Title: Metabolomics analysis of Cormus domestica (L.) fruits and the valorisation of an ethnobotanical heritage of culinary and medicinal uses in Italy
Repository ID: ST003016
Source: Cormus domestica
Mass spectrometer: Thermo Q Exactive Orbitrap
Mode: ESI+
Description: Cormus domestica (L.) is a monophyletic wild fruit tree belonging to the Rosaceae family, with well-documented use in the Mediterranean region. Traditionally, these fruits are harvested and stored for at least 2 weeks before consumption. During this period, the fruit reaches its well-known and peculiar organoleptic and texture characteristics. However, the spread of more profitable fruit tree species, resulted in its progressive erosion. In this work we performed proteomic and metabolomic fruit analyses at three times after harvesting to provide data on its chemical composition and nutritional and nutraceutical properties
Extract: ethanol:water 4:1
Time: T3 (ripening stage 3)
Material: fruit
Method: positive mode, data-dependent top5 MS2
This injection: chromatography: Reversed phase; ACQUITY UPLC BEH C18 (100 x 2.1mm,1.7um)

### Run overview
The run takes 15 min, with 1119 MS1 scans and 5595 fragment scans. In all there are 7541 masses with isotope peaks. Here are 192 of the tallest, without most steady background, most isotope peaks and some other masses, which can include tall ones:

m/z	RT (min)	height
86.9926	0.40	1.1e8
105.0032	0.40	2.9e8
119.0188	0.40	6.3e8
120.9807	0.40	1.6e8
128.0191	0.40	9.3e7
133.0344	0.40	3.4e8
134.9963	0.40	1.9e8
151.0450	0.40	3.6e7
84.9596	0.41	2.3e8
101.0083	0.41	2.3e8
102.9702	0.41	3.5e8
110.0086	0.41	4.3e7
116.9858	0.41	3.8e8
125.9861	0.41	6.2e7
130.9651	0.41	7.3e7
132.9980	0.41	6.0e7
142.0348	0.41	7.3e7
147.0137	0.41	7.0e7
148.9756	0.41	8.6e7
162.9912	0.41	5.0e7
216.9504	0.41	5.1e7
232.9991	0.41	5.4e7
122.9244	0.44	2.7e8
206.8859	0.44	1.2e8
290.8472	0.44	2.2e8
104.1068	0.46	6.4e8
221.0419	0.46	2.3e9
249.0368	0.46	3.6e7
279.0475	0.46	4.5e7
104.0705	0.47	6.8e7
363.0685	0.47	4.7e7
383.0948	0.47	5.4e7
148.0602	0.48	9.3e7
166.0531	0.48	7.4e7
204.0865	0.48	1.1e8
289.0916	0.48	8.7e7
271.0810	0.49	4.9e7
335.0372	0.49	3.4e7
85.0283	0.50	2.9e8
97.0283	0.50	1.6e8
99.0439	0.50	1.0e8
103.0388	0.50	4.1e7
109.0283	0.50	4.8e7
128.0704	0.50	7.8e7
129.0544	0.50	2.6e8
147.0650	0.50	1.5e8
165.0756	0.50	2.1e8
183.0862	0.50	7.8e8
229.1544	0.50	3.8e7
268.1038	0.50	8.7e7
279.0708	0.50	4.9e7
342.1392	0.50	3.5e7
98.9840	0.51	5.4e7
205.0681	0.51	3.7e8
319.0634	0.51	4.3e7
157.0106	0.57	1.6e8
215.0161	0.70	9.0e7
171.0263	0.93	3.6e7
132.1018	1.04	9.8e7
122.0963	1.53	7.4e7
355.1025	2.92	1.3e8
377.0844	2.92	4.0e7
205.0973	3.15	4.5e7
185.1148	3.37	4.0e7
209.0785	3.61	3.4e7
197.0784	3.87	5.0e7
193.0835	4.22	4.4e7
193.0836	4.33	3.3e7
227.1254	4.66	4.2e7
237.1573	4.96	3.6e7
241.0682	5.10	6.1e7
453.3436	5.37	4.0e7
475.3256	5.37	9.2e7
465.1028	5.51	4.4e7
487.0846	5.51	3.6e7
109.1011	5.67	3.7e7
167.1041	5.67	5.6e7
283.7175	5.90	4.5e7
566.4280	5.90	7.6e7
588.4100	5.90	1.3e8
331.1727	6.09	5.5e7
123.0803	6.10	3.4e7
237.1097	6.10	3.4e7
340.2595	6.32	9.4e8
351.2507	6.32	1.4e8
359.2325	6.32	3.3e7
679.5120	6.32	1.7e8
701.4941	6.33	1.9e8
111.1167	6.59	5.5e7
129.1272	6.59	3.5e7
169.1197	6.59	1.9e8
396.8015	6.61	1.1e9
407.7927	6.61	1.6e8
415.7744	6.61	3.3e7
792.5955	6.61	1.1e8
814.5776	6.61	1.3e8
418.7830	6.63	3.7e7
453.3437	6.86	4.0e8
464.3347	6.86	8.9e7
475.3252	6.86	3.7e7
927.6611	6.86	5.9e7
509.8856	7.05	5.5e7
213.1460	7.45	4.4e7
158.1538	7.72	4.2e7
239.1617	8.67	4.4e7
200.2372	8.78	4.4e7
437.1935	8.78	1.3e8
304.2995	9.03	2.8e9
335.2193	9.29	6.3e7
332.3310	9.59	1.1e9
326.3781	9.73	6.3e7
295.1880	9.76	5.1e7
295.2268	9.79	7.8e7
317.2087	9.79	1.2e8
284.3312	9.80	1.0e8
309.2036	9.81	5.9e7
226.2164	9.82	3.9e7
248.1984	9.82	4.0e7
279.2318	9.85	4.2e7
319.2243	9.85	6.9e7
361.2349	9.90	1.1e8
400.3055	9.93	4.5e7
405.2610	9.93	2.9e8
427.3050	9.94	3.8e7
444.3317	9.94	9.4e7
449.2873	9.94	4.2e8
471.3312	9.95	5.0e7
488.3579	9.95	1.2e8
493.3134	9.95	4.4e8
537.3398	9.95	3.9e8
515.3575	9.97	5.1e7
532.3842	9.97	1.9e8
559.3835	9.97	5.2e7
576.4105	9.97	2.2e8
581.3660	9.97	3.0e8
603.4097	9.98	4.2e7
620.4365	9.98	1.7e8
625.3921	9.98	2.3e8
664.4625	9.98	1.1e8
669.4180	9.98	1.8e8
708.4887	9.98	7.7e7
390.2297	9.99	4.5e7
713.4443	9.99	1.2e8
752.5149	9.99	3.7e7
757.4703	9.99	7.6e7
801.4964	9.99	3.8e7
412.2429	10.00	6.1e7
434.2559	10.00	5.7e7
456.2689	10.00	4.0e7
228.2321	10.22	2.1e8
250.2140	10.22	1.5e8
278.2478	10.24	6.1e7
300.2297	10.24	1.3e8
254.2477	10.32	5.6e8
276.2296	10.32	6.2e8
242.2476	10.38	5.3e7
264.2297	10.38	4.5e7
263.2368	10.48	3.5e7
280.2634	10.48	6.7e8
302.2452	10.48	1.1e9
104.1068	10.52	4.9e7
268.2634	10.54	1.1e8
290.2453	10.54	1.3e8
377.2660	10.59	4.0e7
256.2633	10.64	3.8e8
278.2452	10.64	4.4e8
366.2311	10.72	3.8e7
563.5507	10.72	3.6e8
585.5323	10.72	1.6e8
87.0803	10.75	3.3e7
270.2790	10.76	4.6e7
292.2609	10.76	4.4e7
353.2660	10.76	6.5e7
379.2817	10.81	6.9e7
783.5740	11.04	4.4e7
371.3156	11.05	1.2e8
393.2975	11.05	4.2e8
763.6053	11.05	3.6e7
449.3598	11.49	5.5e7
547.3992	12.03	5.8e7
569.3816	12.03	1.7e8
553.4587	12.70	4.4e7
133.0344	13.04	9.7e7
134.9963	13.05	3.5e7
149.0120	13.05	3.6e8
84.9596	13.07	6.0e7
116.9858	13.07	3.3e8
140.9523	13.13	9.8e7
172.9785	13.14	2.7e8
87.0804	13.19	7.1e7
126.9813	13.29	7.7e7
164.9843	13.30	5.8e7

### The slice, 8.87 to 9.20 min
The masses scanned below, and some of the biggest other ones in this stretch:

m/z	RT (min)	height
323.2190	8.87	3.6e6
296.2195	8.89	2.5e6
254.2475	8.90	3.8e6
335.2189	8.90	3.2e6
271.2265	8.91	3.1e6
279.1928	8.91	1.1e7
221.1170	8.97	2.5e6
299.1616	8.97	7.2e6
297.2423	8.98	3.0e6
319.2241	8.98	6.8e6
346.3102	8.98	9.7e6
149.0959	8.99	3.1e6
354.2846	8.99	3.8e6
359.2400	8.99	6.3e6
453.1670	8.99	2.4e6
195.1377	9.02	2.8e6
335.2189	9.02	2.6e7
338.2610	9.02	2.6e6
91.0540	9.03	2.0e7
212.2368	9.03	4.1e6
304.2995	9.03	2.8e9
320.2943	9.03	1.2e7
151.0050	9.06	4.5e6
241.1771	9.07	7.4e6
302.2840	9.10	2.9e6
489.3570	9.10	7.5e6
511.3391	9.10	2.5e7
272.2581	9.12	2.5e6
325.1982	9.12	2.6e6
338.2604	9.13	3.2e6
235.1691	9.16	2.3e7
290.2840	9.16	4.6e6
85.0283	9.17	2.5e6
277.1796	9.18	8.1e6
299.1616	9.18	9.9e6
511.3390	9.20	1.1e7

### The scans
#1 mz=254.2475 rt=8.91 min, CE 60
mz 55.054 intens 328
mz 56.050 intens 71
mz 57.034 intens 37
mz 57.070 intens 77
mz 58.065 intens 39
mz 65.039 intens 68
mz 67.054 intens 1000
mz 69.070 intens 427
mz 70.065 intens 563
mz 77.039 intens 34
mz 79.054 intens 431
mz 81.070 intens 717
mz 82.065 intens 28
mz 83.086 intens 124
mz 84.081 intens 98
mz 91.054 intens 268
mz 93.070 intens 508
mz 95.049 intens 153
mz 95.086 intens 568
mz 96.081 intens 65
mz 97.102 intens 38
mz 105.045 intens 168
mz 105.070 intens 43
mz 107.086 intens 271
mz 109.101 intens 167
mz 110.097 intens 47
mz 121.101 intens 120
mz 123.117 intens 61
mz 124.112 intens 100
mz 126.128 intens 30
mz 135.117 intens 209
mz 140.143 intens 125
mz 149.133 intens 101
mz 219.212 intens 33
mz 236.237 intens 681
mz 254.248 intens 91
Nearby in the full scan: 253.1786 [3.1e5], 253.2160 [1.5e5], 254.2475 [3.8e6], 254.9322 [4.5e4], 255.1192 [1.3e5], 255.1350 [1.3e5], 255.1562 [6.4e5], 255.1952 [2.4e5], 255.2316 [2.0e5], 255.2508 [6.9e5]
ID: C16H32NO+; most likely C16H31NO as [M+H]+. No structure assigned.
Fragment ions: m/z 254.248 precursor; m/z 236.237 C16H30N+; m/z 140.143 C9H18N+; m/z 135.117 C10H15+; m/z 124.112 C8H14N+; m/z 123.117 C9H15+; m/z 121.101 C9H13+; m/z 110.097 C7H12N+; m/z 109.101 C8H13+; m/z 107.086 C8H11+; m/z 105.070 C8H9+; m/z 96.081 C6H10N+; m/z 95.086 C7H11+; m/z 95.049 C6H7O+; m/z 93.070 C7H9+; m/z 91.054 C7H7+; m/z 84.081 C5H10N+; m/z 83.086 C6H11+; m/z 81.070 C6H9+; m/z 79.054 C6H7+; m/z 70.065 C4H8N+; m/z 69.070 C5H9+; m/z 67.054 C5H7+; m/z 65.039 C5H5+; m/z 57.070 C4H9+; m/z 56.050 C3H6N+; m/z 55.054 C4H7+

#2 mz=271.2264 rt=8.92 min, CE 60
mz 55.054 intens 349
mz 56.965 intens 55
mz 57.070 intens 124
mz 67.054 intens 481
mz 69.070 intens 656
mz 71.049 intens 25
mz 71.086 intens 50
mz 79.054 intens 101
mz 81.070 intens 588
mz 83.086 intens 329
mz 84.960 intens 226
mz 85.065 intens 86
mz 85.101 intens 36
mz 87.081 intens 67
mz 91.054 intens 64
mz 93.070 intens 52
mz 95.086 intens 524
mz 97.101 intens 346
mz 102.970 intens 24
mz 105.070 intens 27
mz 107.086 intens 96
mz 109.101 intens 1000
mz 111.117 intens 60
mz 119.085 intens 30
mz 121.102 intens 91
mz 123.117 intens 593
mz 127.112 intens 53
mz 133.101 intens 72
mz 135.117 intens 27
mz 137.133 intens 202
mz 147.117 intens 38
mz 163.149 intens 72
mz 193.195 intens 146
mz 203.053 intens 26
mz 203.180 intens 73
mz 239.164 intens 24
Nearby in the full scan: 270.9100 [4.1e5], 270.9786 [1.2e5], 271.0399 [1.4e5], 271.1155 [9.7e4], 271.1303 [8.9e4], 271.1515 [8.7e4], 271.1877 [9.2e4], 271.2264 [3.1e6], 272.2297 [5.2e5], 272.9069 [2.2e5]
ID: Ion formula C16H31O3+; adduct and structure open.
Fragment ions: m/z 203.180 C15H23+; m/z 193.195 C14H25+; m/z 137.133 C10H17+; m/z 133.101 C10H13+; m/z 127.112 C8H15O+; m/z 123.117 C9H15+; m/z 121.102 C9H13+; m/z 111.117 C8H15+; m/z 109.101 C8H13+; m/z 107.086 C8H11+; m/z 97.101 C7H13+; m/z 95.086 C7H11+; m/z 93.070 C7H9+; m/z 91.054 C7H7+; m/z 87.081 C5H11O+; m/z 85.065 C5H9O+; m/z 83.086 C6H11+; m/z 81.070 C6H9+; m/z 79.054 C6H7+; m/z 71.086 C5H11+; m/z 69.070 C5H9+; m/z 67.054 C5H7+; m/z 57.070 C4H9+; m/z 55.054 C4H7+

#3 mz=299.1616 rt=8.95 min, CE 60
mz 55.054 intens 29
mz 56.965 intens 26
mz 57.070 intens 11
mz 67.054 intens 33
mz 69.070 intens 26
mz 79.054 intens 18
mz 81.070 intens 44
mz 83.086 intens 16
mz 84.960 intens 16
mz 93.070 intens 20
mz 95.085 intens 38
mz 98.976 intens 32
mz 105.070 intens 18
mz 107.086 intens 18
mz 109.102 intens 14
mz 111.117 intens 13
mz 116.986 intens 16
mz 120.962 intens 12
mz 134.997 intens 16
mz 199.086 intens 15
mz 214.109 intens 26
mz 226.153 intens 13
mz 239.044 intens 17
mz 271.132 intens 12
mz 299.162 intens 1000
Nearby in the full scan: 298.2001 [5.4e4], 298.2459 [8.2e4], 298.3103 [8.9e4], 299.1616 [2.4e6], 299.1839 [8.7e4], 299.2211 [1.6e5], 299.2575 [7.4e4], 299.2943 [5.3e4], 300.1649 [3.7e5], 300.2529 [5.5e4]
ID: Ion formula C17H24NaO3+; adduct and structure open. This ion alone may not settle the call.
Fragment ions: m/z 299.162 precursor; m/z 111.117 C8H15+; m/z 109.102 C8H13+; m/z 107.086 C8H11+; m/z 105.070 C8H9+; m/z 95.085 C7H11+; m/z 93.070 C7H9+; m/z 83.086 C6H11+; m/z 81.070 C6H9+; m/z 79.054 C6H7+; m/z 69.070 C5H9+; m/z 67.054 C5H7+; m/z 57.070 C4H9+; m/z 55.054 C4H7+

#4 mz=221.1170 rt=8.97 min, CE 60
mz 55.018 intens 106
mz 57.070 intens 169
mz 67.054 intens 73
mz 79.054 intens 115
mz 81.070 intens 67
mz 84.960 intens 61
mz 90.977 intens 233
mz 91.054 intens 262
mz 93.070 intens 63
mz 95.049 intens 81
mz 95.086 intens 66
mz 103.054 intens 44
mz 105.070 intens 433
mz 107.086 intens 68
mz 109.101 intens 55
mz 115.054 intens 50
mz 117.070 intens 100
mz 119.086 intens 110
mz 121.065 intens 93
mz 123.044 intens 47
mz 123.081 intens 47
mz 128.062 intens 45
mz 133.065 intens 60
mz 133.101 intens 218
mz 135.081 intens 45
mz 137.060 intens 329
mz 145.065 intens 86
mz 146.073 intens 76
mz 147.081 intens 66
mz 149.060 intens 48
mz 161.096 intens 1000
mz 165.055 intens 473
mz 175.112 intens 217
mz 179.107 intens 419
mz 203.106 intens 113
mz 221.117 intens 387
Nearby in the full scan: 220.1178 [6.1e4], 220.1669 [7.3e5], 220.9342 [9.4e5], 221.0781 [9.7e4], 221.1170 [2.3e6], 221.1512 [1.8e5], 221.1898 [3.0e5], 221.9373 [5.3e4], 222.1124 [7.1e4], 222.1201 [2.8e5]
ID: Ion formula C13H17O3+; adduct and structure open.
Fragment ions: m/z 221.117 precursor; m/z 203.106 C13H15O2+; m/z 179.107 C11H15O2+; m/z 175.112 C12H15O+; m/z 165.055 C9H9O3+; m/z 161.096 C11H13O+; m/z 149.060 C9H9O2+; m/z 147.081 C10H11O+; m/z 145.065 C10H9O+; m/z 137.060 C8H9O2+; m/z 135.081 C9H11O+; m/z 133.101 C10H13+; m/z 133.065 C9H9O+; m/z 123.081 C8H11O+; m/z 123.044 C7H7O2+; m/z 121.065 C8H9O+; m/z 119.086 C9H11+; m/z 117.070 C9H9+; m/z 115.054 C9H7+; m/z 109.101 C8H13+; m/z 107.086 C8H11+; m/z 105.070 C8H9+; m/z 103.054 C8H7+; m/z 95.086 C7H11+; m/z 95.049 C6H7O+; m/z 93.070 C7H9+; m/z 91.054 C7H7+; m/z 81.070 C6H9+; m/z 79.054 C6H7+; m/z 67.054 C5H7+; m/z 57.070 C4H9+; m/z 55.018 C3H3O+

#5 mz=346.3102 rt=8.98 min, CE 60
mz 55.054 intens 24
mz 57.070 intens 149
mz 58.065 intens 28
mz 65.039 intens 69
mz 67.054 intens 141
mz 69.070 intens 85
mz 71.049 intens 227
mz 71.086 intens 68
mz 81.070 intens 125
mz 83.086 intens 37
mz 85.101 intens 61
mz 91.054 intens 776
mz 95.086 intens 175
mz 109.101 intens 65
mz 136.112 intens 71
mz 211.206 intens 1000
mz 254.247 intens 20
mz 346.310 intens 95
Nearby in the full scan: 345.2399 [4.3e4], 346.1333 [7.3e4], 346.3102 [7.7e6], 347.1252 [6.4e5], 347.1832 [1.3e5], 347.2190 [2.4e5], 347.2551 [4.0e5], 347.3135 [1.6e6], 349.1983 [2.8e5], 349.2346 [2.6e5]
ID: C23H40NO+; most likely C23H40NO as [M]+. No structure assigned.
Fragment ions: m/z 346.310 precursor; m/z 211.206 C14H27O+; m/z 136.112 C9H14N+; m/z 109.101 C8H13+; m/z 95.086 C7H11+; m/z 91.054 C7H7+; m/z 85.101 C6H13+; m/z 81.070 C6H9+; m/z 71.086 C5H11+; m/z 71.049 C4H7O+; m/z 69.070 C5H9+; m/z 67.054 C5H7+; m/z 65.039 C5H5+; m/z 57.070 C4H9+
Candidates for C23H40NO [M]+, with the chance of each: CCCCCCCCCC(=O)CCCC[N+](C)(C)Cc1ccccc1 (in silico) (0.19); other (0.81)

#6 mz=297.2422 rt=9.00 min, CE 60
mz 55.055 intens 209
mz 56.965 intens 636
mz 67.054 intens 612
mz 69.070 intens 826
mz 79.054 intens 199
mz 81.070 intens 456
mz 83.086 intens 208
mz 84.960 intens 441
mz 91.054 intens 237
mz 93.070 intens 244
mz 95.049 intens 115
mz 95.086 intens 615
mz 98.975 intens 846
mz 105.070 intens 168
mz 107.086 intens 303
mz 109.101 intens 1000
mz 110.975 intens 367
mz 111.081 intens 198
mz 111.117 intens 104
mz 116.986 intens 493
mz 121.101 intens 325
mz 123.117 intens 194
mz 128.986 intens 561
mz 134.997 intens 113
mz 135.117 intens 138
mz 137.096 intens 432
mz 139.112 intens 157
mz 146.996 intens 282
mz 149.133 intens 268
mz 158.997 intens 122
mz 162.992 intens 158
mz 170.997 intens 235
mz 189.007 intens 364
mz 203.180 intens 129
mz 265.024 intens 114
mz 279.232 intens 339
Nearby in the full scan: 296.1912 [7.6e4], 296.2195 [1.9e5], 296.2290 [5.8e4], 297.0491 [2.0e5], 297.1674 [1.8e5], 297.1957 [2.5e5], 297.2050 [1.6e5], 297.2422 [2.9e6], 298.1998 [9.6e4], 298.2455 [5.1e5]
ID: Ion formula C18H33O3+; adduct and structure open.
Fragment ions: m/z 279.232 C18H31O2+; m/z 203.180 C15H23+; m/z 149.133 C11H17+; m/z 139.112 C9H15O+; m/z 137.096 C9H13O+; m/z 135.117 C10H15+; m/z 123.117 C9H15+; m/z 121.101 C9H13+; m/z 111.117 C8H15+; m/z 111.081 C7H11O+; m/z 109.101 C8H13+; m/z 107.086 C8H11+; m/z 105.070 C8H9+; m/z 95.086 C7H11+; m/z 95.049 C6H7O+; m/z 93.070 C7H9+; m/z 91.054 C7H7+; m/z 83.086 C6H11+; m/z 81.070 C6H9+; m/z 79.054 C6H7+; m/z 69.070 C5H9+; m/z 67.054 C5H7+; m/z 55.055 C4H7+

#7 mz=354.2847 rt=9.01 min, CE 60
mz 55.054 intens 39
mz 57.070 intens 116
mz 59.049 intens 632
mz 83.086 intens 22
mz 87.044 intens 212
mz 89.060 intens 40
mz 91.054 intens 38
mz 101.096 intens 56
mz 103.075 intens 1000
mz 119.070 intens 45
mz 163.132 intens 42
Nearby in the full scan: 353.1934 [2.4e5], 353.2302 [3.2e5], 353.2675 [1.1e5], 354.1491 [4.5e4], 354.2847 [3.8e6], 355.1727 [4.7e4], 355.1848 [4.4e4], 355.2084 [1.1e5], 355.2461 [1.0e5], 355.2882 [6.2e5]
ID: C17H40NO6+; most likely C17H36O6 as [M+NH4]+. No structure assigned. Likely class: Organooxygen compounds.
Fragment ions: m/z 163.132 C8H19O3+; m/z 119.070 C5H11O3+; m/z 103.075 C5H11O2+; m/z 101.096 C6H13O+; m/z 89.060 C4H9O2+; m/z 87.044 C4H7O2+; m/z 59.049 C3H7O+; m/z 57.070 C4H9+
Candidates for C17H36O6 [M+NH4]+, with the chance of each: CCCCOCCOCCOCOCCOCCOCCCC (0.42); other (0.58)

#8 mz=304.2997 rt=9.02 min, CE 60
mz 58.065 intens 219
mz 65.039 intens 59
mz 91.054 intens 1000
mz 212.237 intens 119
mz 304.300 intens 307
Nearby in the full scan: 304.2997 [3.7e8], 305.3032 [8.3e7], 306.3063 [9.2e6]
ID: [M]+ of C21H38N: Benzododecinium, CCCCCCCCCCCC[N+](C)(C)Cc1ccccc1, or an isomer much like it. Likely class: Benzene and substituted derivatives.
Fragment ions: m/z 304.300 precursor; m/z 212.237 C14H30N+; m/z 91.054 C7H7+; m/z 65.039 C5H5+; m/z 58.065 C3H8N+

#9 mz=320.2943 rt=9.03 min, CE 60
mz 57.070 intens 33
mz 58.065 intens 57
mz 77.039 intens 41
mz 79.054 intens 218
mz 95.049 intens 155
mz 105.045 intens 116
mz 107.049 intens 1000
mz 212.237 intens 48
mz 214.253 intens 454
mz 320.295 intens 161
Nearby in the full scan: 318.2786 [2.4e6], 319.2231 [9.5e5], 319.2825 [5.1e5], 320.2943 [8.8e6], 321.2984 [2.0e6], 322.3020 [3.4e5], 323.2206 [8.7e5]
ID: C21H38NO+; most likely C21H38NO as [M]+. No structure assigned.
Fragment ions: m/z 320.295 precursor; m/z 214.253 C14H32N+; m/z 212.237 C14H30N+; m/z 107.049 C7H7O+; m/z 95.049 C6H7O+; m/z 79.054 C6H7+; m/z 77.039 C6H5+; m/z 58.065 C3H8N+
Candidates for C21H38NO [M]+, with the chance of each: dodecyl-[(3-hydroxyphenyl)methyl]-dimethylazanium, CCCCCCCCCCCC[N+](C)(C)Cc1cccc(O)c1 (0.15); CCCCCCCCCCCC[N+](C)(C)Cc1ccc(O)cc1 (in silico) (0.14); dodecyl-[(2-hydroxyphenyl)methyl]-dimethylazanium, CCCCCCCCCCCC[N+](C)(C)Cc1ccccc1O (0.12); other (0.59)

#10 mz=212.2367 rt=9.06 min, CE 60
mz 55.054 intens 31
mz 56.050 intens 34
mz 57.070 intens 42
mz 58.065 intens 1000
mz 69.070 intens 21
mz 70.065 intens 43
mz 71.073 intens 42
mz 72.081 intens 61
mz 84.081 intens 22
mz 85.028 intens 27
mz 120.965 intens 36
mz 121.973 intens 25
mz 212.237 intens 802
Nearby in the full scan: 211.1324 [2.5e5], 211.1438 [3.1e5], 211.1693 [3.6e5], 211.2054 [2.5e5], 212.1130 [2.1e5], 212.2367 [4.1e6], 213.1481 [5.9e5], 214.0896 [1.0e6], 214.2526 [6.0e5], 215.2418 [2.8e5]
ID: Comes out with scan 8, whose fragments include this mass, so it may be a piece broken off in the ion source. Without that clue: Ion formula C14H30N+; adduct and structure open.
Fragment ions: m/z 212.237 precursor; m/z 72.081 C4H10N+; m/z 70.065 C4H8N+; m/z 58.065 C3H8N+; m/z 57.070 C4H9+

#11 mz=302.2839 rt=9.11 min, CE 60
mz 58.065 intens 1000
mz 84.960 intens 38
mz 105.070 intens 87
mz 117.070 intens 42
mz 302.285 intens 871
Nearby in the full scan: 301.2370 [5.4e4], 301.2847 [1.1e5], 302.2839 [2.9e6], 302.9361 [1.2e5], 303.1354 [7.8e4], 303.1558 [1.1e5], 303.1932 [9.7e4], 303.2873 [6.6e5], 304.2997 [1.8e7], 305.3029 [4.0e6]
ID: Ion formula C21H36N+; adduct and structure open.
Fragment ions: m/z 302.285 precursor; m/z 117.070 C9H9+; m/z 105.070 C8H9+; m/z 58.065 C3H8N+

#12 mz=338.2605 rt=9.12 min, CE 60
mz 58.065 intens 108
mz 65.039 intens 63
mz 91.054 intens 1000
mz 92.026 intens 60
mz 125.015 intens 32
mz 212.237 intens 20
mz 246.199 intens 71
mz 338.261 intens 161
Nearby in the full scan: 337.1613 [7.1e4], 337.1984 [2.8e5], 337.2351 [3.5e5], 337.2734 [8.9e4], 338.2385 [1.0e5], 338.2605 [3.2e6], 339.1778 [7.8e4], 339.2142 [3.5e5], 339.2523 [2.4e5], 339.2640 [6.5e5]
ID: Ion formula C21H37ClN+; adduct and structure open. Likely class: Benzene and substituted derivatives.
Fragment ions: m/z 338.261 precursor; m/z 246.199 C14H29ClN+; m/z 92.026 C3H7ClN+; m/z 91.054 C7H7+; m/z 65.039 C5H5+; m/z 58.065 C3H8N+

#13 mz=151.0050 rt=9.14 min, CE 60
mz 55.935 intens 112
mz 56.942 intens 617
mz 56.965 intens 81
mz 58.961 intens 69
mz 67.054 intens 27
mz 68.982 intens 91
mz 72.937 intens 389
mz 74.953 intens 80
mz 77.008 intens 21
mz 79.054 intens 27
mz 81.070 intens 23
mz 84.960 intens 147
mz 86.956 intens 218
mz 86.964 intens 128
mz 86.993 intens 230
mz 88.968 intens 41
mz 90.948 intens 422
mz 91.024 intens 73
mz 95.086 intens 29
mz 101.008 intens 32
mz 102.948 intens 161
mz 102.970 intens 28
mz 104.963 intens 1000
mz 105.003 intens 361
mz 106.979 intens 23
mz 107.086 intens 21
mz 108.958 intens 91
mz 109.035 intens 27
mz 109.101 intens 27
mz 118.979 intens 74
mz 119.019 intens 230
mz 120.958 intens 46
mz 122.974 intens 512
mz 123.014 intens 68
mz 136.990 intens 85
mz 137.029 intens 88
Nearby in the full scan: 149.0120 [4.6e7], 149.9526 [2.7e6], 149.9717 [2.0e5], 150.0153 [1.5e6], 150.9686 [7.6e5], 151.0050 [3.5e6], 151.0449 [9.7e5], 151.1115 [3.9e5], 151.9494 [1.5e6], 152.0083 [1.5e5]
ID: Likely inorganic or metal-containing ion.

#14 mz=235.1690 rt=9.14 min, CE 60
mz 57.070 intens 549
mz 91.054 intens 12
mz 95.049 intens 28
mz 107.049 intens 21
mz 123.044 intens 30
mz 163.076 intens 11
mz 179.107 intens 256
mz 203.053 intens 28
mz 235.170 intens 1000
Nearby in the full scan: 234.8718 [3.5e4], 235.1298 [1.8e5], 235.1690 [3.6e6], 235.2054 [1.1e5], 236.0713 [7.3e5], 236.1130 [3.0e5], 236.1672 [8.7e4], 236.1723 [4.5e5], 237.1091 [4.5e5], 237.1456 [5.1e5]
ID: Ion formula C15H23O2+; adduct and structure open.
Fragment ions: m/z 235.170 precursor; m/z 179.107 C11H15O2+; m/z 123.044 C7H7O2+; m/z 95.049 C6H7O+; m/z 57.070 C4H9+

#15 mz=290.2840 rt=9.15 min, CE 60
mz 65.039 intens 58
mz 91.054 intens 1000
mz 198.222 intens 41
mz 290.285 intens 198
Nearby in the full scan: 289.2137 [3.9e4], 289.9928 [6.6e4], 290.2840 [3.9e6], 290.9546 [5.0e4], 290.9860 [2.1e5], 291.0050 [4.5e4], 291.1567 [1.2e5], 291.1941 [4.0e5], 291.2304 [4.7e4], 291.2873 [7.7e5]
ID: [M]+ of C20H36N; probably benzyl-dimethyl-undecylazanium, CCCCCCCCCCC[N+](C)(C)Cc1ccccc1 or a near isomer. Likely class: Benzene and substituted derivatives.
Fragment ions: m/z 290.285 precursor; m/z 198.222 C13H28N+; m/z 91.054 C7H7+; m/z 65.039 C5H5+

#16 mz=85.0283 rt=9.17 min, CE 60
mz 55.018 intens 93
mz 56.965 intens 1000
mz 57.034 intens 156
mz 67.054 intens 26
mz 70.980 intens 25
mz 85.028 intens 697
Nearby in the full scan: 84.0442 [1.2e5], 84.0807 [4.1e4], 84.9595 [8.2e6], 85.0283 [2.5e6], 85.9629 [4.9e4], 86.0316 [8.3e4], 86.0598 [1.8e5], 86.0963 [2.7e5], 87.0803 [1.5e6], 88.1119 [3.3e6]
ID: C4H5O2+; most likely C4H4O2 as [M+H]+. No structure assigned. The spectrum may be mixed.

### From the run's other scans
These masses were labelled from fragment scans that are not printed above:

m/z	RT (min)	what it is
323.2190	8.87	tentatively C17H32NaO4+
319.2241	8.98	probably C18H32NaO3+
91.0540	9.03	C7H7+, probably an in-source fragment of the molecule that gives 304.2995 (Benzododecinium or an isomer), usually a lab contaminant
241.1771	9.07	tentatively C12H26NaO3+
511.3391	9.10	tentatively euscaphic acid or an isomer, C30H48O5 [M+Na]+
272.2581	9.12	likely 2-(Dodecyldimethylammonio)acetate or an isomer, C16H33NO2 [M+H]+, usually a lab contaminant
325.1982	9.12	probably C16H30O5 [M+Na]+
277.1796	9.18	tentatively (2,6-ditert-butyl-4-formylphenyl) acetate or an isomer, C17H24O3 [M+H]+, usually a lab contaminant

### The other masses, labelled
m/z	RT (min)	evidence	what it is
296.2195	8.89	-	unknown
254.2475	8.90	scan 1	probably C16H31NO [M+H]+
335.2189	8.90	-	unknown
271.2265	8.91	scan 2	C16H31O3+
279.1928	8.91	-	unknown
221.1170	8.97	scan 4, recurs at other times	C13H17O3+ (perhaps background, or a peak's tail)
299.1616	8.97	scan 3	probably C17H24NaO3+
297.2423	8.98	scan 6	C18H33O3+
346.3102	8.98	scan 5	probably C23H40NO [M]+
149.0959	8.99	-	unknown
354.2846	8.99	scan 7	probably C17H36O6 [M+NH4]+
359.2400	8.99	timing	probably [M+Na]+ of the molecule that gives 354.2846 (C17H36O6)
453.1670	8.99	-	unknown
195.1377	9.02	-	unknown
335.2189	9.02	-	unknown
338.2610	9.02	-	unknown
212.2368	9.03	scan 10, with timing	C14H30N+, probably an in-source fragment of the molecule that gives 304.2995 (Benzododecinium or an isomer), usually a lab contaminant
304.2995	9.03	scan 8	Benzododecinium or an isomer, C21H38N [M]+, usually a lab contaminant
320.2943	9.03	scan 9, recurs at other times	probably C21H38NO [M]+ (perhaps background, or a peak's tail)
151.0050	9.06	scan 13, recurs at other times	probably an inorganic or metal-containing ion (perhaps background, or a peak's tail)
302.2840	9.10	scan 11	C21H36N+
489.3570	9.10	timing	probably [M+H]+ of the molecule that gives 511.3391 (tentatively euscaphic acid or an isomer)
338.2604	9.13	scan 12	C21H37ClN+
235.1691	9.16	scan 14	C15H23O2+
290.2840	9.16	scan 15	likely benzyl-dimethyl-undecylazanium or an isomer, C20H36N [M]+, usually a lab contaminant
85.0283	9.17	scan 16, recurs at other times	probably C4H4O2 [M+H]+ (the spectrum may be mixed) (perhaps background, or a peak's tail)
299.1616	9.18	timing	probably [M+Na]+ of the molecule that gives 277.1796 (tentatively (2,6-ditert-butyl-4-formylphenyl) acetate or an isomer), usually a lab contaminant
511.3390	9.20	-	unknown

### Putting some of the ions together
- At 8.99 min, 2 masses probably come from one molecule, C17H36O6: 354.2846 [M+NH4]+ and 359.2400 [M+Na]+.
- At 9.03 min, 3 masses probably come from one molecule, Benzododecinium or an isomer (C21H38N), usually a lab contaminant: 304.2995 [M]+, 91.0540 fragment and 212.2368 fragment.
- At 9.10 min, 2 masses probably come from one molecule, tentatively euscaphic acid or an isomer (C30H48O5): 511.3391 [M+Na]+ and 489.3570 [M+H]+.
- At 9.18 min, 2 masses probably come from one molecule, tentatively (2,6-ditert-butyl-4-formylphenyl) acetate or an isomer (C17H24O3), usually a lab contaminant: 277.1796 [M+H]+ and 299.1616 [M+Na]+.